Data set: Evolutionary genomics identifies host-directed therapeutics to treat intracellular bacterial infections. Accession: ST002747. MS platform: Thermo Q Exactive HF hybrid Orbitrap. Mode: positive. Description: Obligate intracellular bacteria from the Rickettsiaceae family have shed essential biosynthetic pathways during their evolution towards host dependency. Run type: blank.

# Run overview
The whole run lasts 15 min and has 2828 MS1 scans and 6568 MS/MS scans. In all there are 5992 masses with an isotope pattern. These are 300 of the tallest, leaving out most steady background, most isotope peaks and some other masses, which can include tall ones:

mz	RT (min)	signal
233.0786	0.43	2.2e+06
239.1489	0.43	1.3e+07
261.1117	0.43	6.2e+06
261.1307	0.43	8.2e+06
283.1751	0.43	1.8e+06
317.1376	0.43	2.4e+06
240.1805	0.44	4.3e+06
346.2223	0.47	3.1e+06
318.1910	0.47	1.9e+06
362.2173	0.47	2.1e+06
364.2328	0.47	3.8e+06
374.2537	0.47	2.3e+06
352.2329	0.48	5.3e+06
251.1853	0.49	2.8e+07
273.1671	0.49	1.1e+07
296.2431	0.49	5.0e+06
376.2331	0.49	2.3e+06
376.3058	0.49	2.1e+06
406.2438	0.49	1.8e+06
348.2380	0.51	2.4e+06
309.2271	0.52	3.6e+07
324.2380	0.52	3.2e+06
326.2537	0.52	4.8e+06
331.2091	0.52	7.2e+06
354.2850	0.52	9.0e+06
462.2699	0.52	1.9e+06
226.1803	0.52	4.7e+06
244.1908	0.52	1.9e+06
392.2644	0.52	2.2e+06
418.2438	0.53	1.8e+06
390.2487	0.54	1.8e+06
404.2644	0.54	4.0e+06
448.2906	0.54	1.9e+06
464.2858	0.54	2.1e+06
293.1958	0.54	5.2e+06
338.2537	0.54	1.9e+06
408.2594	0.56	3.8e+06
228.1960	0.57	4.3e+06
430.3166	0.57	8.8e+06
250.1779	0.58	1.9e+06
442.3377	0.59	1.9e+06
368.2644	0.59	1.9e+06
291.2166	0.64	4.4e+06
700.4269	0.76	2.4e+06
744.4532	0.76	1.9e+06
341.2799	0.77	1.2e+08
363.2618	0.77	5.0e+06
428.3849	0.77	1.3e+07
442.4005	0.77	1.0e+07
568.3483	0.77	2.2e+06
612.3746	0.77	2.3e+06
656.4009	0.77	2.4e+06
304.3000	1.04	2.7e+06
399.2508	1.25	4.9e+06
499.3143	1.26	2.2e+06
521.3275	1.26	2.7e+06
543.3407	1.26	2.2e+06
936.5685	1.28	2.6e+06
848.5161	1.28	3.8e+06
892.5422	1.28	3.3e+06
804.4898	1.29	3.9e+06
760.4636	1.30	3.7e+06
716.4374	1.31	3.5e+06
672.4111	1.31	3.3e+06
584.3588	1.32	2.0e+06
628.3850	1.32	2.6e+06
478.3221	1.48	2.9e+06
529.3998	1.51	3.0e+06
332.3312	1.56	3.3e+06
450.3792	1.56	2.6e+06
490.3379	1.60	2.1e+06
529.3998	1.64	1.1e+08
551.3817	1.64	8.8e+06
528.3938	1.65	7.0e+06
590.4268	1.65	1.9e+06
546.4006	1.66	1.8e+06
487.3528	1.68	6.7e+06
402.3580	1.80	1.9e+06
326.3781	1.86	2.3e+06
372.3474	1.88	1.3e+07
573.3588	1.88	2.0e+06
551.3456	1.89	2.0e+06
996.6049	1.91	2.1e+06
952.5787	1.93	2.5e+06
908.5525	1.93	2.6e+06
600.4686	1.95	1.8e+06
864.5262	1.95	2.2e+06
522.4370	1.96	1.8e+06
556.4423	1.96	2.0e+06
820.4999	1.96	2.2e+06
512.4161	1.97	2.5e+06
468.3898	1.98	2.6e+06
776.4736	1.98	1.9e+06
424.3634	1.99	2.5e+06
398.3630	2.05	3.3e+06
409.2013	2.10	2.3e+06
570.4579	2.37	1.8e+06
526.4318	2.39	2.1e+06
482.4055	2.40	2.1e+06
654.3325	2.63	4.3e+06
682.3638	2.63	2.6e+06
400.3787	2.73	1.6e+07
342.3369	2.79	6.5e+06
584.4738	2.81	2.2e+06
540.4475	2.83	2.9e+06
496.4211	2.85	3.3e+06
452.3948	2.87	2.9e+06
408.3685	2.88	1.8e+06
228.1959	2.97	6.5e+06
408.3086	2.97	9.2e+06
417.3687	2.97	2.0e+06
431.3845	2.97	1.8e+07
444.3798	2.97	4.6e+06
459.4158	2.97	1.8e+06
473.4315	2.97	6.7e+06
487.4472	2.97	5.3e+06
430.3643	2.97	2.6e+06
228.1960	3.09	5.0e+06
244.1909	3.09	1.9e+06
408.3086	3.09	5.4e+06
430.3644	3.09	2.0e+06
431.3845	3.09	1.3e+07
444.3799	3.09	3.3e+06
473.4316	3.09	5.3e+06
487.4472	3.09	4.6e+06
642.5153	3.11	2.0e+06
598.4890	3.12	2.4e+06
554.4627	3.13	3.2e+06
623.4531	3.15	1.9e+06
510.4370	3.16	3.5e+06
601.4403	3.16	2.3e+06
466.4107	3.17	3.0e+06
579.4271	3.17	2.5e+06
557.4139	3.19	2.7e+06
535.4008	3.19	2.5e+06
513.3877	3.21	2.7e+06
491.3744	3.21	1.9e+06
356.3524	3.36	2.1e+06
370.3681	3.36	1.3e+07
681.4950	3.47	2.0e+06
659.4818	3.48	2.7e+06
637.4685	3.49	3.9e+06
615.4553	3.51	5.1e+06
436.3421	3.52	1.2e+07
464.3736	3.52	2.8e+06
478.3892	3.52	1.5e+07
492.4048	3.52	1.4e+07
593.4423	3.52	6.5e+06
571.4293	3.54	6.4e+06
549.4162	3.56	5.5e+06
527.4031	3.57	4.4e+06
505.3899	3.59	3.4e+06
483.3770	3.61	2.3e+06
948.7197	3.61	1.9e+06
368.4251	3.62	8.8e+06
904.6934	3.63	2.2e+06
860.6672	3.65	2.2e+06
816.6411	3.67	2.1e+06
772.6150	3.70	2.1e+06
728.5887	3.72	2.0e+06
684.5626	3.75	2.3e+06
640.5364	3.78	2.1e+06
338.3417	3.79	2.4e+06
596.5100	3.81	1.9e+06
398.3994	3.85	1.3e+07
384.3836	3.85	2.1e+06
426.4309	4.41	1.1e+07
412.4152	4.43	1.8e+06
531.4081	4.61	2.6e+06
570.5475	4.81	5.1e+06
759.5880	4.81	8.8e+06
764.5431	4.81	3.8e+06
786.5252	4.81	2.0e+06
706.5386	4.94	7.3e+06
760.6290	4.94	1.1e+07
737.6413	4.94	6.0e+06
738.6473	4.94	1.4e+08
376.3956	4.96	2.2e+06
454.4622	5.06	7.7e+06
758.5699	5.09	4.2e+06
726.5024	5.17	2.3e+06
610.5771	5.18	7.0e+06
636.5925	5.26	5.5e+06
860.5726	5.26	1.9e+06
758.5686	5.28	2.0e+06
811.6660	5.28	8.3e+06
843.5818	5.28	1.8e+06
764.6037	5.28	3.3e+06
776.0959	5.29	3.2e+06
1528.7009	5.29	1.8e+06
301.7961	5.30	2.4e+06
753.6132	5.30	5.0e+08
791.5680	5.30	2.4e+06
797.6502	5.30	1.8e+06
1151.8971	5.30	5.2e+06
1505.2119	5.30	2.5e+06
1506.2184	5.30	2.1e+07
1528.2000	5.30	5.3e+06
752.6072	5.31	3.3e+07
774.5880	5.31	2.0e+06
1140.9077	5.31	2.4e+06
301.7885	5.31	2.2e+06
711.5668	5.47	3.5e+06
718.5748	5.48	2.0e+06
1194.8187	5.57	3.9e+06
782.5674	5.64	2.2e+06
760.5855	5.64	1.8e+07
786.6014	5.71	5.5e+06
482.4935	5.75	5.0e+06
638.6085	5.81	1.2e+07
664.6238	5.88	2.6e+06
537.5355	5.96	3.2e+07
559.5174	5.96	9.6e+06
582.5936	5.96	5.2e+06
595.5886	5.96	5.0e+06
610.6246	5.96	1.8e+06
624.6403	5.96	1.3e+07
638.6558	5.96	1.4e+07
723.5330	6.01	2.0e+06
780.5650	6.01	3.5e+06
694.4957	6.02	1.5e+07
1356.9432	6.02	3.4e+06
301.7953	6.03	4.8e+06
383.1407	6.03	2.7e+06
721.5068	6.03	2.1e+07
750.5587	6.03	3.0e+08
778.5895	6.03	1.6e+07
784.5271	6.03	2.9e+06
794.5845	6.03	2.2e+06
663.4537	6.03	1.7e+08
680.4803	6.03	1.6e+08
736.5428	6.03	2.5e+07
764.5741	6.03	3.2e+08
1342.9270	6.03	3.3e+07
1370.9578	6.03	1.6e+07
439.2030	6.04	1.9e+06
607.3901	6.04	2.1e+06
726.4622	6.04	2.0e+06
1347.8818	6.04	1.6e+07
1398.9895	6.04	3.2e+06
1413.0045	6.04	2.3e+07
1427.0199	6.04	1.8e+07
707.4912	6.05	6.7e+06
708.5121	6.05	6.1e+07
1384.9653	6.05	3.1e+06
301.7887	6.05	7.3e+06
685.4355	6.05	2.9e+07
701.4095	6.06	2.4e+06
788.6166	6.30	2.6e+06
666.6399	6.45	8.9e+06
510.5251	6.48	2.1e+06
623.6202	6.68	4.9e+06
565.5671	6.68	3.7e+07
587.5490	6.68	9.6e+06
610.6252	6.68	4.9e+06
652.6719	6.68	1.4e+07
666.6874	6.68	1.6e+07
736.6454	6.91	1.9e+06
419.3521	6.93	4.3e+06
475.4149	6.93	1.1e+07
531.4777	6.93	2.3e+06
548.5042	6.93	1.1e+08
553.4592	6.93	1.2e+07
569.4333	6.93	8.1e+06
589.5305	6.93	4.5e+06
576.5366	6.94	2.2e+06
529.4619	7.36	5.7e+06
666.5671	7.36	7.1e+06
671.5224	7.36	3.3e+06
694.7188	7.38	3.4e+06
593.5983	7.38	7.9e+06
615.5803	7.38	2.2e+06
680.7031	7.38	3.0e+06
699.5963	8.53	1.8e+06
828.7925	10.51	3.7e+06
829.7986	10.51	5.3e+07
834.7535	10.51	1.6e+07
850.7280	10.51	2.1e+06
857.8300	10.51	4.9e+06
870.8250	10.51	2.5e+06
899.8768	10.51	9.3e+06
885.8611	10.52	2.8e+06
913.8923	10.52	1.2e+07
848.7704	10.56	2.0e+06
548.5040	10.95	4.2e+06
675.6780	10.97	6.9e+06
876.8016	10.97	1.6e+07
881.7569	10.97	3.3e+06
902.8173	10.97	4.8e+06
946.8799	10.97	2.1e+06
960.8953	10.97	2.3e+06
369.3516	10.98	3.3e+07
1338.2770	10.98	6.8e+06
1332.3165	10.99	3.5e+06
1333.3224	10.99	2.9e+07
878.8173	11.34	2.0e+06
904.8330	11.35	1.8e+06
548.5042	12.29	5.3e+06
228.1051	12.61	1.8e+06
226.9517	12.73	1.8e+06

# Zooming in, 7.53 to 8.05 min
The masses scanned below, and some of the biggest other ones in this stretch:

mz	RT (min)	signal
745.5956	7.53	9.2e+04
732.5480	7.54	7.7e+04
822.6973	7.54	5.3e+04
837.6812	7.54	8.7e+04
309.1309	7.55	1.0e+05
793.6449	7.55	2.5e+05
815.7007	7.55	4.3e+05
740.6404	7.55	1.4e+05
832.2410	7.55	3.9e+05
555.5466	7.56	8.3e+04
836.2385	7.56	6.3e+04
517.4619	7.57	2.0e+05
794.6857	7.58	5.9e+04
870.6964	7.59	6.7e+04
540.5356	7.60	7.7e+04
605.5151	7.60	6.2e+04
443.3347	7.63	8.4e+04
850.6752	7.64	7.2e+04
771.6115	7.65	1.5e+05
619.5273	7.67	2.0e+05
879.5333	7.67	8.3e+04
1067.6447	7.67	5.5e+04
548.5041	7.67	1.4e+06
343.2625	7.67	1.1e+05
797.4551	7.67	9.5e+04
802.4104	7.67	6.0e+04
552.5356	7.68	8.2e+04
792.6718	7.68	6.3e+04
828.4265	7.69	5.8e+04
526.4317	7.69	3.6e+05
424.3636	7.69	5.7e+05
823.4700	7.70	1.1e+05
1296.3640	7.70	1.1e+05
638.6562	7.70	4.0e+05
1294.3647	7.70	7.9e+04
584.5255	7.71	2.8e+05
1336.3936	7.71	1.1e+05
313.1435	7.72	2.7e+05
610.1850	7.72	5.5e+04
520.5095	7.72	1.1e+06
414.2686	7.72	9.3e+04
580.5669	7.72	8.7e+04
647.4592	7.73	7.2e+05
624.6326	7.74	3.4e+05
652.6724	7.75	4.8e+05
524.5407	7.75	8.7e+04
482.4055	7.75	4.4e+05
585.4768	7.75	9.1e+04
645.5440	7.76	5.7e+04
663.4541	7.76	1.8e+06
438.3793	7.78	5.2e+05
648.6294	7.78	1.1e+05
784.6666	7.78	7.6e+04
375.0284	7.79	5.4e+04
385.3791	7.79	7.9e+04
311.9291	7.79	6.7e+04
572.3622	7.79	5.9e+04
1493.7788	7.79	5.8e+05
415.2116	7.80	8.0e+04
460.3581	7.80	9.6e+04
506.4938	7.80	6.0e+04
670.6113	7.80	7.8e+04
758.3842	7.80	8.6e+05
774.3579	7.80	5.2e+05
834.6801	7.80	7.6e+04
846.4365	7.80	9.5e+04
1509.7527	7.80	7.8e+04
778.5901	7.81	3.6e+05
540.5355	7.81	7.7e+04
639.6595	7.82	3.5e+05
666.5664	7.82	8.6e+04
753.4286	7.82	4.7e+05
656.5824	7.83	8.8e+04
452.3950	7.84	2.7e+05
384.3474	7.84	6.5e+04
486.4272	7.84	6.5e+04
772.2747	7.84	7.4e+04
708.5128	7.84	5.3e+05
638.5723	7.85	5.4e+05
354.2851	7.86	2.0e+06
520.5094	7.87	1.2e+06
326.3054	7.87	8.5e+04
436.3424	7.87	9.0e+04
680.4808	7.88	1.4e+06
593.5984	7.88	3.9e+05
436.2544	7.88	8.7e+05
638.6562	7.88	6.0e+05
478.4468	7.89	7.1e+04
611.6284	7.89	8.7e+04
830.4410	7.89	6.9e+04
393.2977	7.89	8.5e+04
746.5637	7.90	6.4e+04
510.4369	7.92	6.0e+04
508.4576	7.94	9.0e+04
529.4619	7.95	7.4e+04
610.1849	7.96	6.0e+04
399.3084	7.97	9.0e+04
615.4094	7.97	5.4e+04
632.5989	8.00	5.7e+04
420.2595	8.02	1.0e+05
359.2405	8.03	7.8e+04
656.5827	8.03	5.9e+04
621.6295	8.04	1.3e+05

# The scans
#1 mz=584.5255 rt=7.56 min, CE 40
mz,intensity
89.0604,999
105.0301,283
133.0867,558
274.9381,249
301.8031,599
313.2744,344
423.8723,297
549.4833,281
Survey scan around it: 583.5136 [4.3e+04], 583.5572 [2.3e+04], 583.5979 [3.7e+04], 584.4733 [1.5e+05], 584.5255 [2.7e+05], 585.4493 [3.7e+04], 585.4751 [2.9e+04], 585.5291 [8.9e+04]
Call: Tentative composition C35H70NO5+.

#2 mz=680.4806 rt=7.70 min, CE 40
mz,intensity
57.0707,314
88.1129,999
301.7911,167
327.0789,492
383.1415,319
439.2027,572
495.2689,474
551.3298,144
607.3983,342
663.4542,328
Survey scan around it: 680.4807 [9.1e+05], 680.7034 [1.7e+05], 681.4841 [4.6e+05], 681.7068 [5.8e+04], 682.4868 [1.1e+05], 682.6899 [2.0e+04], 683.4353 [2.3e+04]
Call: Tentative composition C42H67NO4P+.

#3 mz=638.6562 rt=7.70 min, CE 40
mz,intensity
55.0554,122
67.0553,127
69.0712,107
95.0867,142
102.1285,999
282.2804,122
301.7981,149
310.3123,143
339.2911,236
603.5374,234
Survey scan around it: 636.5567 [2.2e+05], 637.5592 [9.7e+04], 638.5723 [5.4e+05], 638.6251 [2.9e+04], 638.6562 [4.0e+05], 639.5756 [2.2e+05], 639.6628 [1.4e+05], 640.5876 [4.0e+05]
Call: Fragments with one fitting formula: 102.1285 C6H16N+, 95.0867 C7H11+. Formula candidates: C40H84N3O2+, score 0.30. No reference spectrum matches. The spectrum may be mixed.

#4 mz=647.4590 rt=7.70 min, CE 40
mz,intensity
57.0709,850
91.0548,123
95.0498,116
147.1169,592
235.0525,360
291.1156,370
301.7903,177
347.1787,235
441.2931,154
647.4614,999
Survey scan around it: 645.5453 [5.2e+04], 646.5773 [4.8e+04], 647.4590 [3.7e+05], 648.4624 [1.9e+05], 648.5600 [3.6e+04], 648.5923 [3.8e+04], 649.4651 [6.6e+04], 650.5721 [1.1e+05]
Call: C42H64O3P+; most likely C42H63O3P as [M+H]+. No structure assigned. Estimated probability 0.94. Likely class: Benzene and substituted derivatives.
Assigned peaks: 57.0709 C4H9+; 91.0548 C7H7+; 147.1169 C11H15+; 235.0525 C12H12O3P+; 291.1156 C16H20O3P+; 347.1787 C20H28O3P+; 647.4614 C42H64O3P+ (precursor)

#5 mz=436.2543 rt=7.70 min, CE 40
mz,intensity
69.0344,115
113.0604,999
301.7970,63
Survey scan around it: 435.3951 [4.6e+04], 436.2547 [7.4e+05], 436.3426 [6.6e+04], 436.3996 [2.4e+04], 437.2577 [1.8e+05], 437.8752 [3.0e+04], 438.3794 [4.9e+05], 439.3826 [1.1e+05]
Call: Tentatively C=C(C)C(=O)OCCOCCOCCOCCOCCOCCOC(=O)C(=C)C or a related isomer (C20H34O9, [M+NH4]+). Estimated probability 0.51.
Possible structures for C20H34O9 [M+NH4]+ (probability): C=C(C)C(=O)OCCOCCOCCOCCOCCOCCOC(=O)C(=C)C 30%; none of these 70%
Assigned peaks: 69.0344 C4H5O+; 113.0604 C6H9O2+

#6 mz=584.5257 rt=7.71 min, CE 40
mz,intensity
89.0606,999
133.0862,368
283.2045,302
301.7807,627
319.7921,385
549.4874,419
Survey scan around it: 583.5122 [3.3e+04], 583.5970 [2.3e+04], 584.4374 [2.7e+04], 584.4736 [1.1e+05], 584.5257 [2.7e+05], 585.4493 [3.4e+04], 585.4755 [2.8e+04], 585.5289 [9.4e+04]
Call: Tentative composition C35H70NO5+.

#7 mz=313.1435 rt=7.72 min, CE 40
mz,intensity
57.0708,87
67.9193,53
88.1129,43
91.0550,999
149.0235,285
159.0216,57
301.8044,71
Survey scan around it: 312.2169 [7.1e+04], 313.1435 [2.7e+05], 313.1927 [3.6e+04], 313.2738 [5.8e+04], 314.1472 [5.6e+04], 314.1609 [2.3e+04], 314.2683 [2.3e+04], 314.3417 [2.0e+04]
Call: Likely Benzyl butyl phthalate, CCCCOC(=O)c1ccccc1C(=O)OCc1ccccc1 or a close isomer (C19H20O4, [M+H]+). Estimated probability 0.81.
Assigned peaks: 57.0708 C4H9+; 91.0550 C7H7+; 149.0235 C8H5O3+

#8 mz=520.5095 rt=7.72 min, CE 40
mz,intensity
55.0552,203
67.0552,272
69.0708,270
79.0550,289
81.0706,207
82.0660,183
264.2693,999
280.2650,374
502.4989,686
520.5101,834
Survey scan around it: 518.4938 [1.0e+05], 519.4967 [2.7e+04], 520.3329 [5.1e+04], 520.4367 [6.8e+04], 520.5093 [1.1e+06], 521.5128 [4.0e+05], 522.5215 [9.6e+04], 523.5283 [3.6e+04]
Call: Composition C34H66NO2+; not identified further. Estimated probability 0.99.
Assigned peaks: 55.0552 C4H7+; 67.0552 C5H7+; 69.0708 C5H9+; 79.0550 C6H7+; 81.0706 C6H9+; 82.0660 C5H8N+; 280.2650 C18H34NO+; 520.5101 C34H66NO2+ (precursor)

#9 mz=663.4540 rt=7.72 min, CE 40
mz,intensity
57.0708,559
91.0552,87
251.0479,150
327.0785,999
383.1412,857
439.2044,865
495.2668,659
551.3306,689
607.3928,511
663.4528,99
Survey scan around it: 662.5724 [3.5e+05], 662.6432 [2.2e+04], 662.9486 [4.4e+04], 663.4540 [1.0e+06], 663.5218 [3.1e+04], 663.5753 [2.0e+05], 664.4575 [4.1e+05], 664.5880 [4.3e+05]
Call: Fragments with one fitting formula: 91.0552 C7H7+. No formula scored well. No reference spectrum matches.

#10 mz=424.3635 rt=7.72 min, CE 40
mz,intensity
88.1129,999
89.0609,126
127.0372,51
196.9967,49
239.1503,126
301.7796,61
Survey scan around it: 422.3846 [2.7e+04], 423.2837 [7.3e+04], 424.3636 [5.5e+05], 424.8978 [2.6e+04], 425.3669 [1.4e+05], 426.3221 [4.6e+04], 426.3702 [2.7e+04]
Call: Tentative composition C22H50NO6+. Estimated probability 0.86.
Assigned peaks: 239.1503 C10H23O6+

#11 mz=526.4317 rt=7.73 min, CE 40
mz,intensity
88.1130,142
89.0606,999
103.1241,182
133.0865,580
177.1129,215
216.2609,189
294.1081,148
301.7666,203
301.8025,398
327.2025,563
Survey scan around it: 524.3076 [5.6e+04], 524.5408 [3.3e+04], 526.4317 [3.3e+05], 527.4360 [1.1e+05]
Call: C27H60NO8+; most likely C27H56O8 as [M+NH4]+. No structure assigned. Estimated probability 0.84. Likely class: Organooxygen compounds.
Possible structures for C27H56O8 [M+NH4]+ (probability): CCCCCCCCCCCCCOCCOCCOCCOCCOCCOCCOCCO 26%; CCCCCCCCCCCC(C)OCCOCCOCCOCCOCCOCCOCCO (in silico) 6%; none of these 68%
Assigned peaks: 327.2025 C14H31O8+

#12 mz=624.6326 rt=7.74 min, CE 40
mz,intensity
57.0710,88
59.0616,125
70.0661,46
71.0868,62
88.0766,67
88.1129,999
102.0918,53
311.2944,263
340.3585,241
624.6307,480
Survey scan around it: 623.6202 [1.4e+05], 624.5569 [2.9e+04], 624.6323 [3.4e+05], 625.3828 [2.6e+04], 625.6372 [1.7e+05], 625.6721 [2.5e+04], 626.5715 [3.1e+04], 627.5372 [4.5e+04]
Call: Fragments with one fitting formula: 102.0918 C5H12NO+, 88.1129 C5H14N+, 88.0766 C4H10NO+. No formula scored well. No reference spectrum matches.

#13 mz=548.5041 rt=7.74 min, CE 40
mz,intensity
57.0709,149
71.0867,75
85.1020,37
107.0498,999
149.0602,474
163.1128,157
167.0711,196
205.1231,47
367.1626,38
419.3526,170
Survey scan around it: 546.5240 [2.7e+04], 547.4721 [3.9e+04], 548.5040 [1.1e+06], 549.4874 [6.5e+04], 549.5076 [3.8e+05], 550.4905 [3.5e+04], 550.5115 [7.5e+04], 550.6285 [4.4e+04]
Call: Likely Irganox 1076, CCCCCCCCCCCCCCCCCCOC(=O)CCc1cc(C(C)(C)C)c(O)c(C(C)(C)C)c1 or a close isomer (C35H62O3, [M+NH4]+). Estimated probability 0.82.
Assigned peaks: 57.0709 C4H9+; 71.0867 C5H11+; 107.0498 C7H7O+; 149.0602 C9H9O2+; 163.1128 C11H15O+; 167.0711 C9H11O3+; 205.1231 C13H17O2+

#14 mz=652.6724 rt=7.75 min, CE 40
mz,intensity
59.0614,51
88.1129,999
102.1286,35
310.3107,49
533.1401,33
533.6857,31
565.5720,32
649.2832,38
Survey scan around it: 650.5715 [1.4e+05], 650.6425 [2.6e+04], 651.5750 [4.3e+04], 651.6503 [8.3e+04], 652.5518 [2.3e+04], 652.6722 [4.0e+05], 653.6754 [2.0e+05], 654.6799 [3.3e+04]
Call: Fragments with one fitting formula: 88.1129 C5H14N+. Formula candidates: C41H86N3O2+, score 0.22. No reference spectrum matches.

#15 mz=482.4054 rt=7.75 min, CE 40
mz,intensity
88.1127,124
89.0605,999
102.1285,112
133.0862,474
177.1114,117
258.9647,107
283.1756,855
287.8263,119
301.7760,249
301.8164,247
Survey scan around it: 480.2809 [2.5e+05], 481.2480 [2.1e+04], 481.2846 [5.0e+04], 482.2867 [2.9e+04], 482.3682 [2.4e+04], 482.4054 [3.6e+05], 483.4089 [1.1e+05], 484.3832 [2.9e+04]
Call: C25H56NO7+; most likely C25H52O7 as [M+NH4]+. No structure assigned.

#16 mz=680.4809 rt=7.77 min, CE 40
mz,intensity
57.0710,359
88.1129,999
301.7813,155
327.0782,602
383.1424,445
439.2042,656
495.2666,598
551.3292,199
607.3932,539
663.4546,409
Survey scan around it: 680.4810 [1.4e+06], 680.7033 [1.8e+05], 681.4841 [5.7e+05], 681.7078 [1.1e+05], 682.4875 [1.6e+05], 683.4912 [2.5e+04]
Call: Tentative composition C42H67NO4P+.

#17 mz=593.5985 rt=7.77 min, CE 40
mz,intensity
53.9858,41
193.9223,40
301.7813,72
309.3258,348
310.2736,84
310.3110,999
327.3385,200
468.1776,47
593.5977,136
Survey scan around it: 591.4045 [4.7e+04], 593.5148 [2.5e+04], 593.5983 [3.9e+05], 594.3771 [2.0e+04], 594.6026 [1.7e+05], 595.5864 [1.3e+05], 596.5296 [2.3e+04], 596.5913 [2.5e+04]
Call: Composition C38H77N2O2+; not identified further. This scan alone may not settle the call.

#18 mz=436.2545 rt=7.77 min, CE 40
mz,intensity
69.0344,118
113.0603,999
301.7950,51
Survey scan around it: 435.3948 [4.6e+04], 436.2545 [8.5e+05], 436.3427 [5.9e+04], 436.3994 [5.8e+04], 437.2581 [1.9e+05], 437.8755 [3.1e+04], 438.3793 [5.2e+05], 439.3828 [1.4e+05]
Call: Tentatively C=C(C)C(=O)OCCOCCOCCOCCOCCOCCOC(=O)C(=C)C or a related isomer (C20H34O9, [M+NH4]+). Estimated probability 0.51. Likely class: Carboxylic acids and derivatives.
Possible structures for C20H34O9 [M+NH4]+ (probability): C=C(C)C(=O)OCCOCCOCCOCCOCCOCCOC(=O)C(=C)C 30%; none of these 70%
Assigned peaks: 69.0344 C4H5O+; 113.0603 C6H9O2+

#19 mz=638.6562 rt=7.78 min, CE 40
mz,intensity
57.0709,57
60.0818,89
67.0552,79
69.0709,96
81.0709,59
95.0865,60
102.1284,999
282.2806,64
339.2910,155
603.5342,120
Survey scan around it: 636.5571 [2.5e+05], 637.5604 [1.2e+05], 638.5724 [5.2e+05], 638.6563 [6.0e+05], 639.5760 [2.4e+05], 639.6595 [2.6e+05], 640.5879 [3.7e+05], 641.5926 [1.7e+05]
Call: Fragments with one fitting formula: 102.1284 C6H16N+, 95.0865 C7H11+, 81.0709 C6H9+, 69.0709 C5H9+, 67.0552 C5H7+. Formula candidates: C40H84N3O2+, score 0.43. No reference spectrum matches.

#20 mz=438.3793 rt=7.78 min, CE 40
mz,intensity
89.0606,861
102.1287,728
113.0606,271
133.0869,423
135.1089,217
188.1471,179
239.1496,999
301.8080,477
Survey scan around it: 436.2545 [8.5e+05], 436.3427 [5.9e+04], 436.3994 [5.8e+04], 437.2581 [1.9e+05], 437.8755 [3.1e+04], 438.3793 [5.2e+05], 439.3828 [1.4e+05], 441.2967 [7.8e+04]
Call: Tentative composition C23H52NO6+. Estimated probability 0.75. Likely class: Organooxygen compounds.
Assigned peaks: 113.0606 C6H9O2+; 239.1496 C10H23O6+

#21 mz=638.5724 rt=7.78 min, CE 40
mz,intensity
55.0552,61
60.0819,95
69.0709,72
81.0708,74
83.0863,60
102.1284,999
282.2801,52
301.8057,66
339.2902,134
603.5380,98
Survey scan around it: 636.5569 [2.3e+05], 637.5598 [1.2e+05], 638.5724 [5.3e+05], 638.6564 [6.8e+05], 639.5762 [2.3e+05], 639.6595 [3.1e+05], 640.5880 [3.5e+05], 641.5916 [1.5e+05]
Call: Composition C39H76NO5+; not identified further. Estimated probability 1.00.
Assigned peaks: 55.0552 C4H7+; 69.0709 C5H9+; 81.0708 C6H9+; 83.0863 C6H11+; 282.2801 C18H36NO+; 603.5380 C39H71O4+ (loss of H2O + NH3)

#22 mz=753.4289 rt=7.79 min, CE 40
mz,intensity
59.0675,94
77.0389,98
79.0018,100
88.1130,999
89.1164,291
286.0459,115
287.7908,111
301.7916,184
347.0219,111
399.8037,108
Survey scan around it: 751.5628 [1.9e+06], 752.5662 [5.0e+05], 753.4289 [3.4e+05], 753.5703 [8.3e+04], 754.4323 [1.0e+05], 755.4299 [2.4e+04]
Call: Fragments with one fitting formula: 88.1130 C5H14N+, 77.0389 C6H5+. No formula scored well. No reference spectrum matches.

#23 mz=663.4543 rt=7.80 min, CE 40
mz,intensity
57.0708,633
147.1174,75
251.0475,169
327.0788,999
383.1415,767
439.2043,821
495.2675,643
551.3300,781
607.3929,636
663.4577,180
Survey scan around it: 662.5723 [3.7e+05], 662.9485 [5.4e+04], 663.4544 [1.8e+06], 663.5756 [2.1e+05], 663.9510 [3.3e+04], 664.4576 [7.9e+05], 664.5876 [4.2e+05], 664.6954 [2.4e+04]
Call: Fragments with one fitting formula: 147.1174 C11H15+. No formula scored well. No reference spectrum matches.

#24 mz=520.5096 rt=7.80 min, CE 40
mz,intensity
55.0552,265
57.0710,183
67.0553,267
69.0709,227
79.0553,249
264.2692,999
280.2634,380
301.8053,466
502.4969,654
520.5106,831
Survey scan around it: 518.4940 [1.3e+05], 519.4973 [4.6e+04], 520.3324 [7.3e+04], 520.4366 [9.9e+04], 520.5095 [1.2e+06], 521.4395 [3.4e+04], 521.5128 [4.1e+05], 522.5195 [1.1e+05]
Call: Composition C34H66NO2+; not identified further.

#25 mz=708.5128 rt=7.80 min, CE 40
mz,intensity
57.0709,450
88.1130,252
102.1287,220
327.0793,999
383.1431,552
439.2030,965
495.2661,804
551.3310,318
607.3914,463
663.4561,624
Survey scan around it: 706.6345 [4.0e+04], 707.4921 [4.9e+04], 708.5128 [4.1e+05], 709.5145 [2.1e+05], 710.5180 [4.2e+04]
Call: Fragments with one fitting formula: 102.1287 C6H16N+, 88.1130 C5H14N+. No formula scored well. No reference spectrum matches.

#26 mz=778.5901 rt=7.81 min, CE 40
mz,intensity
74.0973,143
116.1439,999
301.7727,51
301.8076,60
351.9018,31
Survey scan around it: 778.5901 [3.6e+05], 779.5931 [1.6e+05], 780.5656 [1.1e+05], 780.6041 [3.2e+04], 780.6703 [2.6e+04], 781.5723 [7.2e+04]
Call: Fragments with one fitting formula: 116.1439 C7H18N+, 74.0973 C4H12N+. No formula scored well. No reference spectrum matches.

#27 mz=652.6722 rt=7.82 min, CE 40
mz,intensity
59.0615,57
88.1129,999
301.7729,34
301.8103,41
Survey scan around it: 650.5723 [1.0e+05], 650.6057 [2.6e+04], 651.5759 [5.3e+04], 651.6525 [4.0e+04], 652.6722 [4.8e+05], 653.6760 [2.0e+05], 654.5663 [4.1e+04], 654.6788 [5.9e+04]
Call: Fragments with one fitting formula: 88.1129 C5H14N+. Formula candidates: C41H86N3O2+, score 0.27. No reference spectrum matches.

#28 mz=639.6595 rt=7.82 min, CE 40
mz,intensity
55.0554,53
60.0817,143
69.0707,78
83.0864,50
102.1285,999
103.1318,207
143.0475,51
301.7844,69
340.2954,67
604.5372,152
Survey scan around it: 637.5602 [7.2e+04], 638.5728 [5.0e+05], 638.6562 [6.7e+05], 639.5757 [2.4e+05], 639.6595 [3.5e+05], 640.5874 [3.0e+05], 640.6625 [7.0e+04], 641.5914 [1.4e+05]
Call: Fragments with one fitting formula: 102.1285 C6H16N+, 83.0864 C6H11+, 69.0707 C5H9+. No formula scored well. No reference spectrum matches.

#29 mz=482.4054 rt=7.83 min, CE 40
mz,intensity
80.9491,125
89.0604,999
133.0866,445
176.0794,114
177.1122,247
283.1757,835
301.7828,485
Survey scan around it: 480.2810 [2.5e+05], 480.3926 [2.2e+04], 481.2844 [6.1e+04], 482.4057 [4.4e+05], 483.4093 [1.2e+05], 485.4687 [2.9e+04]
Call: C25H56NO7+; most likely C25H52O7 as [M+NH4]+. No structure assigned.

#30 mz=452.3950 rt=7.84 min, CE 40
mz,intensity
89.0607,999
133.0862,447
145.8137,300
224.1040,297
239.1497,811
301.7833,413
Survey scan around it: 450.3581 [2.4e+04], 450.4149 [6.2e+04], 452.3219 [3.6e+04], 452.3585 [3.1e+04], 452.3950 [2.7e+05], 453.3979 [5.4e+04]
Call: Tentatively CCCCCCCCCCCCCCOCCOCCOCCOCCOCCO or a related isomer (C24H50O6, [M+NH4]+). Estimated probability 0.51. Likely class: Organooxygen compounds.
Possible structures for C24H50O6 [M+NH4]+ (probability): CCCCCCCCCCCCCCOCCOCCOCCOCCOCCO 32%; none of these 68%
Assigned peaks: 239.1497 C10H23O6+

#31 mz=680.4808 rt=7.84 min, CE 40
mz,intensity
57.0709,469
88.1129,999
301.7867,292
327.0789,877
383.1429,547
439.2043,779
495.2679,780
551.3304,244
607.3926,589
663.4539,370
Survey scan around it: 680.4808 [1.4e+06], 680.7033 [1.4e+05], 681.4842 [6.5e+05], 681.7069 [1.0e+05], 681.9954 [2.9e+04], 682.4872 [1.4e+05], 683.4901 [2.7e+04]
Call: Tentative composition C42H67NO4P+. Estimated probability 0.55.
Assigned peaks: 57.0709 C4H9+; 383.1429 C22H24O4P+; 495.2679 C30H40O4P+; 551.3304 C34H48O4P+

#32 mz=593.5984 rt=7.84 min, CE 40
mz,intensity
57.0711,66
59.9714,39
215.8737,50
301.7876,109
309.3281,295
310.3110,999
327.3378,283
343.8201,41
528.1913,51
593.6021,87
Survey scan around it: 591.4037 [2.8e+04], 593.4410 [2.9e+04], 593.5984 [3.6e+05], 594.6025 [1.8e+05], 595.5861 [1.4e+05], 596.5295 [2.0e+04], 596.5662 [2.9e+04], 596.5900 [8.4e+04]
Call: Composition C38H77N2O2+; not identified further.

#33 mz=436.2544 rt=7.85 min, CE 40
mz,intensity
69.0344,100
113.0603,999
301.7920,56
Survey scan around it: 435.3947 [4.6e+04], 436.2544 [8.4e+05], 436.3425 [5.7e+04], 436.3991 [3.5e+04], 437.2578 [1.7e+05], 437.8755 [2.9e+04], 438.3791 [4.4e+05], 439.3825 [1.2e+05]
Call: Tentatively C=C(C)C(=O)OCCOCCOCCOCCOCCOCCOC(=O)C(=C)C or a related isomer (C20H34O9, [M+NH4]+). Estimated probability 0.51.
Possible structures for C20H34O9 [M+NH4]+ (probability): C=C(C)C(=O)OCCOCCOCCOCCOCCOCCOC(=O)C(=C)C 30%; none of these 70%
Assigned peaks: 69.0344 C4H5O+; 113.0603 C6H9O2+

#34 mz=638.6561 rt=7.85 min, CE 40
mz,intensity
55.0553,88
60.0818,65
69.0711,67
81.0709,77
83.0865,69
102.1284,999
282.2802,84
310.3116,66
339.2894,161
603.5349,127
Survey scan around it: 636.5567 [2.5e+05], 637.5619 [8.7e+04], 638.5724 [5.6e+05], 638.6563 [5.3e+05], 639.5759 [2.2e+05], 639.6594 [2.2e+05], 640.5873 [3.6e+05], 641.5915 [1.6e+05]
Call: Fragments with one fitting formula: 102.1284 C6H16N+, 83.0865 C6H11+, 81.0709 C6H9+. Formula candidates: C40H84N3O2+, score 0.34. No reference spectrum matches. The spectrum may be mixed.

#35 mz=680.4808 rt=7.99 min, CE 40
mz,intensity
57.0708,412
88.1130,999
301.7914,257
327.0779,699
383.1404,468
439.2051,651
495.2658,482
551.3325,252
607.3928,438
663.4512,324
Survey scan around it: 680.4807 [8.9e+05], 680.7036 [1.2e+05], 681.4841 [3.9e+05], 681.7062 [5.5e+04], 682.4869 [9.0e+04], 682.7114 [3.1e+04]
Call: Composition C42H67NO4P+; not identified further. Another ion of the same compound would help confirm this.

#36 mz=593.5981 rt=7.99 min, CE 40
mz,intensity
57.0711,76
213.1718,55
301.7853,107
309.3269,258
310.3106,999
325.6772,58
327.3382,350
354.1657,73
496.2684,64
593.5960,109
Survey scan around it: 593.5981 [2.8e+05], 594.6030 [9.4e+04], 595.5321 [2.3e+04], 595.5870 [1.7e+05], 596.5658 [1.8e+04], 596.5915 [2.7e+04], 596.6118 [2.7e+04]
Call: Composition C38H77N2O2+; not identified further. This scan alone may not settle the call.

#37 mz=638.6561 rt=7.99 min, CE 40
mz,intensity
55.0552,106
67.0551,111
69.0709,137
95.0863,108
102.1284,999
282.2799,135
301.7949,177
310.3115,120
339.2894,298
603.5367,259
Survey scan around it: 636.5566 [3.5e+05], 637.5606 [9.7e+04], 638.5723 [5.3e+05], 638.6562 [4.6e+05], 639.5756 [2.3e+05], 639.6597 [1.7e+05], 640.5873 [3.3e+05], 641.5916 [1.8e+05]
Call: Fragments with one fitting formula: 102.1284 C6H16N+, 95.0863 C7H11+, 67.0551 C5H7+. Formula candidates: C40H84N3O2+, score 0.49. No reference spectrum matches. The spectrum may be mixed.

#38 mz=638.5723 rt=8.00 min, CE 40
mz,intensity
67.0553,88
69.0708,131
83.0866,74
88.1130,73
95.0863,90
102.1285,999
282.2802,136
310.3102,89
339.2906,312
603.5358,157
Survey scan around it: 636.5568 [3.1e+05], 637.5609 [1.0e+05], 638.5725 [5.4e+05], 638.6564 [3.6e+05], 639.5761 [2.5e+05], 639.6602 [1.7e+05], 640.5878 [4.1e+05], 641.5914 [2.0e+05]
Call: Composition C39H76NO5+; not identified further. Estimated probability 1.00.
Assigned peaks: 67.0553 C5H7+; 69.0708 C5H9+; 83.0866 C6H11+; 95.0863 C7H11+; 282.2802 C18H36NO+; 339.2906 C21H39O3+

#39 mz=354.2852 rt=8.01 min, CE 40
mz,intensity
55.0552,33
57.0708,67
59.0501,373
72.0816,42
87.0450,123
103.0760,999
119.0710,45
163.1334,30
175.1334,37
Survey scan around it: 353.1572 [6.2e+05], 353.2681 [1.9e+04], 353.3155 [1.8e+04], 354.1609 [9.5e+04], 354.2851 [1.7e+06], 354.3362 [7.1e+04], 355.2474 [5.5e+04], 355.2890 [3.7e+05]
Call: C17H40NO6+; most likely C17H36O6 as [M+NH4]+. No structure assigned. Estimated probability 0.95.
Possible structures for C17H36O6 [M+NH4]+ (probability): CCCCOCCOCCOCOCCOCCOCCCC 38%; none of these 62%
Assigned peaks: 57.0708 C4H9+; 59.0501 C3H7O+; 87.0450 C4H7O2+; 103.0760 C5H11O2+; 119.0710 C5H11O3+

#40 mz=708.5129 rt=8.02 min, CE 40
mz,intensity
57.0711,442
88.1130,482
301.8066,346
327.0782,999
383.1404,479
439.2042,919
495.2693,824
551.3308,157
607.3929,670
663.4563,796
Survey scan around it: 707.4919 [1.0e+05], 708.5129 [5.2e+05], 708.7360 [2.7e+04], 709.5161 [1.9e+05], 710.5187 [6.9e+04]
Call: Fragments with one fitting formula: 88.1130 C5H14N+. No formula scored well. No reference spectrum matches.

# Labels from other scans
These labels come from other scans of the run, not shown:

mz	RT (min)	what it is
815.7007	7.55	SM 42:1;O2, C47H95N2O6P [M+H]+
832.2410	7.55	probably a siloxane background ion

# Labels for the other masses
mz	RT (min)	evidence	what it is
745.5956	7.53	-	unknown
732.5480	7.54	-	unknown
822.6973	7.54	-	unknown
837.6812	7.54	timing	probably [M+Na]+ of the molecule that gives 815.7007 (SM 42:1;O2)
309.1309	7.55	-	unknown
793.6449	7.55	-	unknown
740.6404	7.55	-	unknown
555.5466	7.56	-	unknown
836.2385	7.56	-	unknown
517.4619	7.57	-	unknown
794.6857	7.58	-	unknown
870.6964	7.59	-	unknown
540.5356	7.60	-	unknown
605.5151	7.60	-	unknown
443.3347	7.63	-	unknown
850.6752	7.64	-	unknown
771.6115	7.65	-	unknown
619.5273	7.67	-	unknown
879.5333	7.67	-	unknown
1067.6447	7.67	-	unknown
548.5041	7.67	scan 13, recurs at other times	likely Irganox 1076 or an isomer, C35H62O3 [M+NH4]+, usually a lab contaminant (perhaps background, or a peak's tail)
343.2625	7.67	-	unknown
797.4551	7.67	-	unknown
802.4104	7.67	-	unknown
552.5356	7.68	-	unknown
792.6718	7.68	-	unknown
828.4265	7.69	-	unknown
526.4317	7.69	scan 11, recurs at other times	probably C27H56O8 [M+NH4]+ (perhaps background, or a peak's tail)
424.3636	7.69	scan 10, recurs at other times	tentatively C22H50NO6+ (perhaps background, or a peak's tail)
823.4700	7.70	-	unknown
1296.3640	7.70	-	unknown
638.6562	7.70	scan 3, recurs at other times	unknown (perhaps background, or a peak's tail)
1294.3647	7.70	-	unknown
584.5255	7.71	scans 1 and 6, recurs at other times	tentatively C35H70NO5+ (perhaps background, or a peak's tail)
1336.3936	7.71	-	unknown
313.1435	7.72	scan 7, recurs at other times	likely Benzyl butyl phthalate or an isomer, C19H20O4 [M+H]+, usually a lab contaminant (perhaps background, or a peak's tail)
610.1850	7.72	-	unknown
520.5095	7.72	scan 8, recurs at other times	C34H66NO2+ (perhaps background, or a peak's tail)
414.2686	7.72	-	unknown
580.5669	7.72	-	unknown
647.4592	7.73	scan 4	probably C42H63O3P [M+H]+
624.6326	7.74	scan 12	unknown
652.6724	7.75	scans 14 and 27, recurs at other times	unknown (perhaps background, or a peak's tail)
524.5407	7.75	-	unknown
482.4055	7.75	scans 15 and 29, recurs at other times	probably C25H52O7 [M+NH4]+ (perhaps background, or a peak's tail)
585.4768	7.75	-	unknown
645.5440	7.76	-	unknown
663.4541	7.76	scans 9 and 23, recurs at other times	unknown (perhaps background, or a peak's tail)
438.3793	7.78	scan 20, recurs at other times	tentatively C23H52NO6+ (perhaps background, or a peak's tail)
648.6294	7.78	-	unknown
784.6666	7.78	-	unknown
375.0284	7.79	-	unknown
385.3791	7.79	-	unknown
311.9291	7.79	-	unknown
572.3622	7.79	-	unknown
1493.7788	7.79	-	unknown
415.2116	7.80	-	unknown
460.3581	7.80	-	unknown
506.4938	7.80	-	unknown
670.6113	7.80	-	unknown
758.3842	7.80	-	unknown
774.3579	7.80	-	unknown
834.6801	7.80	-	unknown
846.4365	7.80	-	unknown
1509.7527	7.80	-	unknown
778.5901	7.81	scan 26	unknown
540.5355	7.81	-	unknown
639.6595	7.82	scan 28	unknown
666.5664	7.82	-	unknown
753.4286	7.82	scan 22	unknown
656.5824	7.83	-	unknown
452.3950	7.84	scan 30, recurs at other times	tentatively CCCCCCCCCCCCCCOCCOCCOCCOCCOCCO or an isomer, C24H50O6 [M+NH4]+, usually a lab contaminant (perhaps background, or a peak's tail)
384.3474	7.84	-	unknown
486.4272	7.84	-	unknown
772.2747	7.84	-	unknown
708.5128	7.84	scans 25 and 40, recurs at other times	unknown (perhaps background, or a peak's tail)
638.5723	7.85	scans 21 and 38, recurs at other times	C39H76NO5+ (perhaps background, or a peak's tail)
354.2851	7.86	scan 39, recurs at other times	probably C17H36O6 [M+NH4]+ (perhaps background, or a peak's tail)
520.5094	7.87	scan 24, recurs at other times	probably C34H66NO2+ (perhaps background, or a peak's tail)
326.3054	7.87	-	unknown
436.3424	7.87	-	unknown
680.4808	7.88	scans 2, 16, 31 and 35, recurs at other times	tentatively C42H67NO4P+ (perhaps background, or a peak's tail)
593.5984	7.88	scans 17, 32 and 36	probably C38H77N2O2+
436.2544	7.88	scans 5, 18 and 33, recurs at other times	tentatively C=C(C)C(=O)OCCOCCOCCOCCOCCOCCOC(=O)C(=C)C or an isomer, C20H34O9 [M+NH4]+, usually a lab contaminant (perhaps background, or a peak's tail)
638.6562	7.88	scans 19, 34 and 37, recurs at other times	unknown (perhaps background, or a peak's tail)
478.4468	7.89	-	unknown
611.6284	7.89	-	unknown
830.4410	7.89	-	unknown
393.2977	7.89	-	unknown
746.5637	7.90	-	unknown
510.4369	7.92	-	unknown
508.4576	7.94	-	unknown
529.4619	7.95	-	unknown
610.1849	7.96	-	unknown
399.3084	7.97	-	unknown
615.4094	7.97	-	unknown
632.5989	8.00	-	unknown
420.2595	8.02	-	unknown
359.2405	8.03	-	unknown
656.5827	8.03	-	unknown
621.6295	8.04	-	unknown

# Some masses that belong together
- At 7.55 min, 2 masses probably come from one molecule, SM 42:1;O2 (C47H95N2O6P): 815.7007 [M+H]+ and 837.6812 [M+Na]+.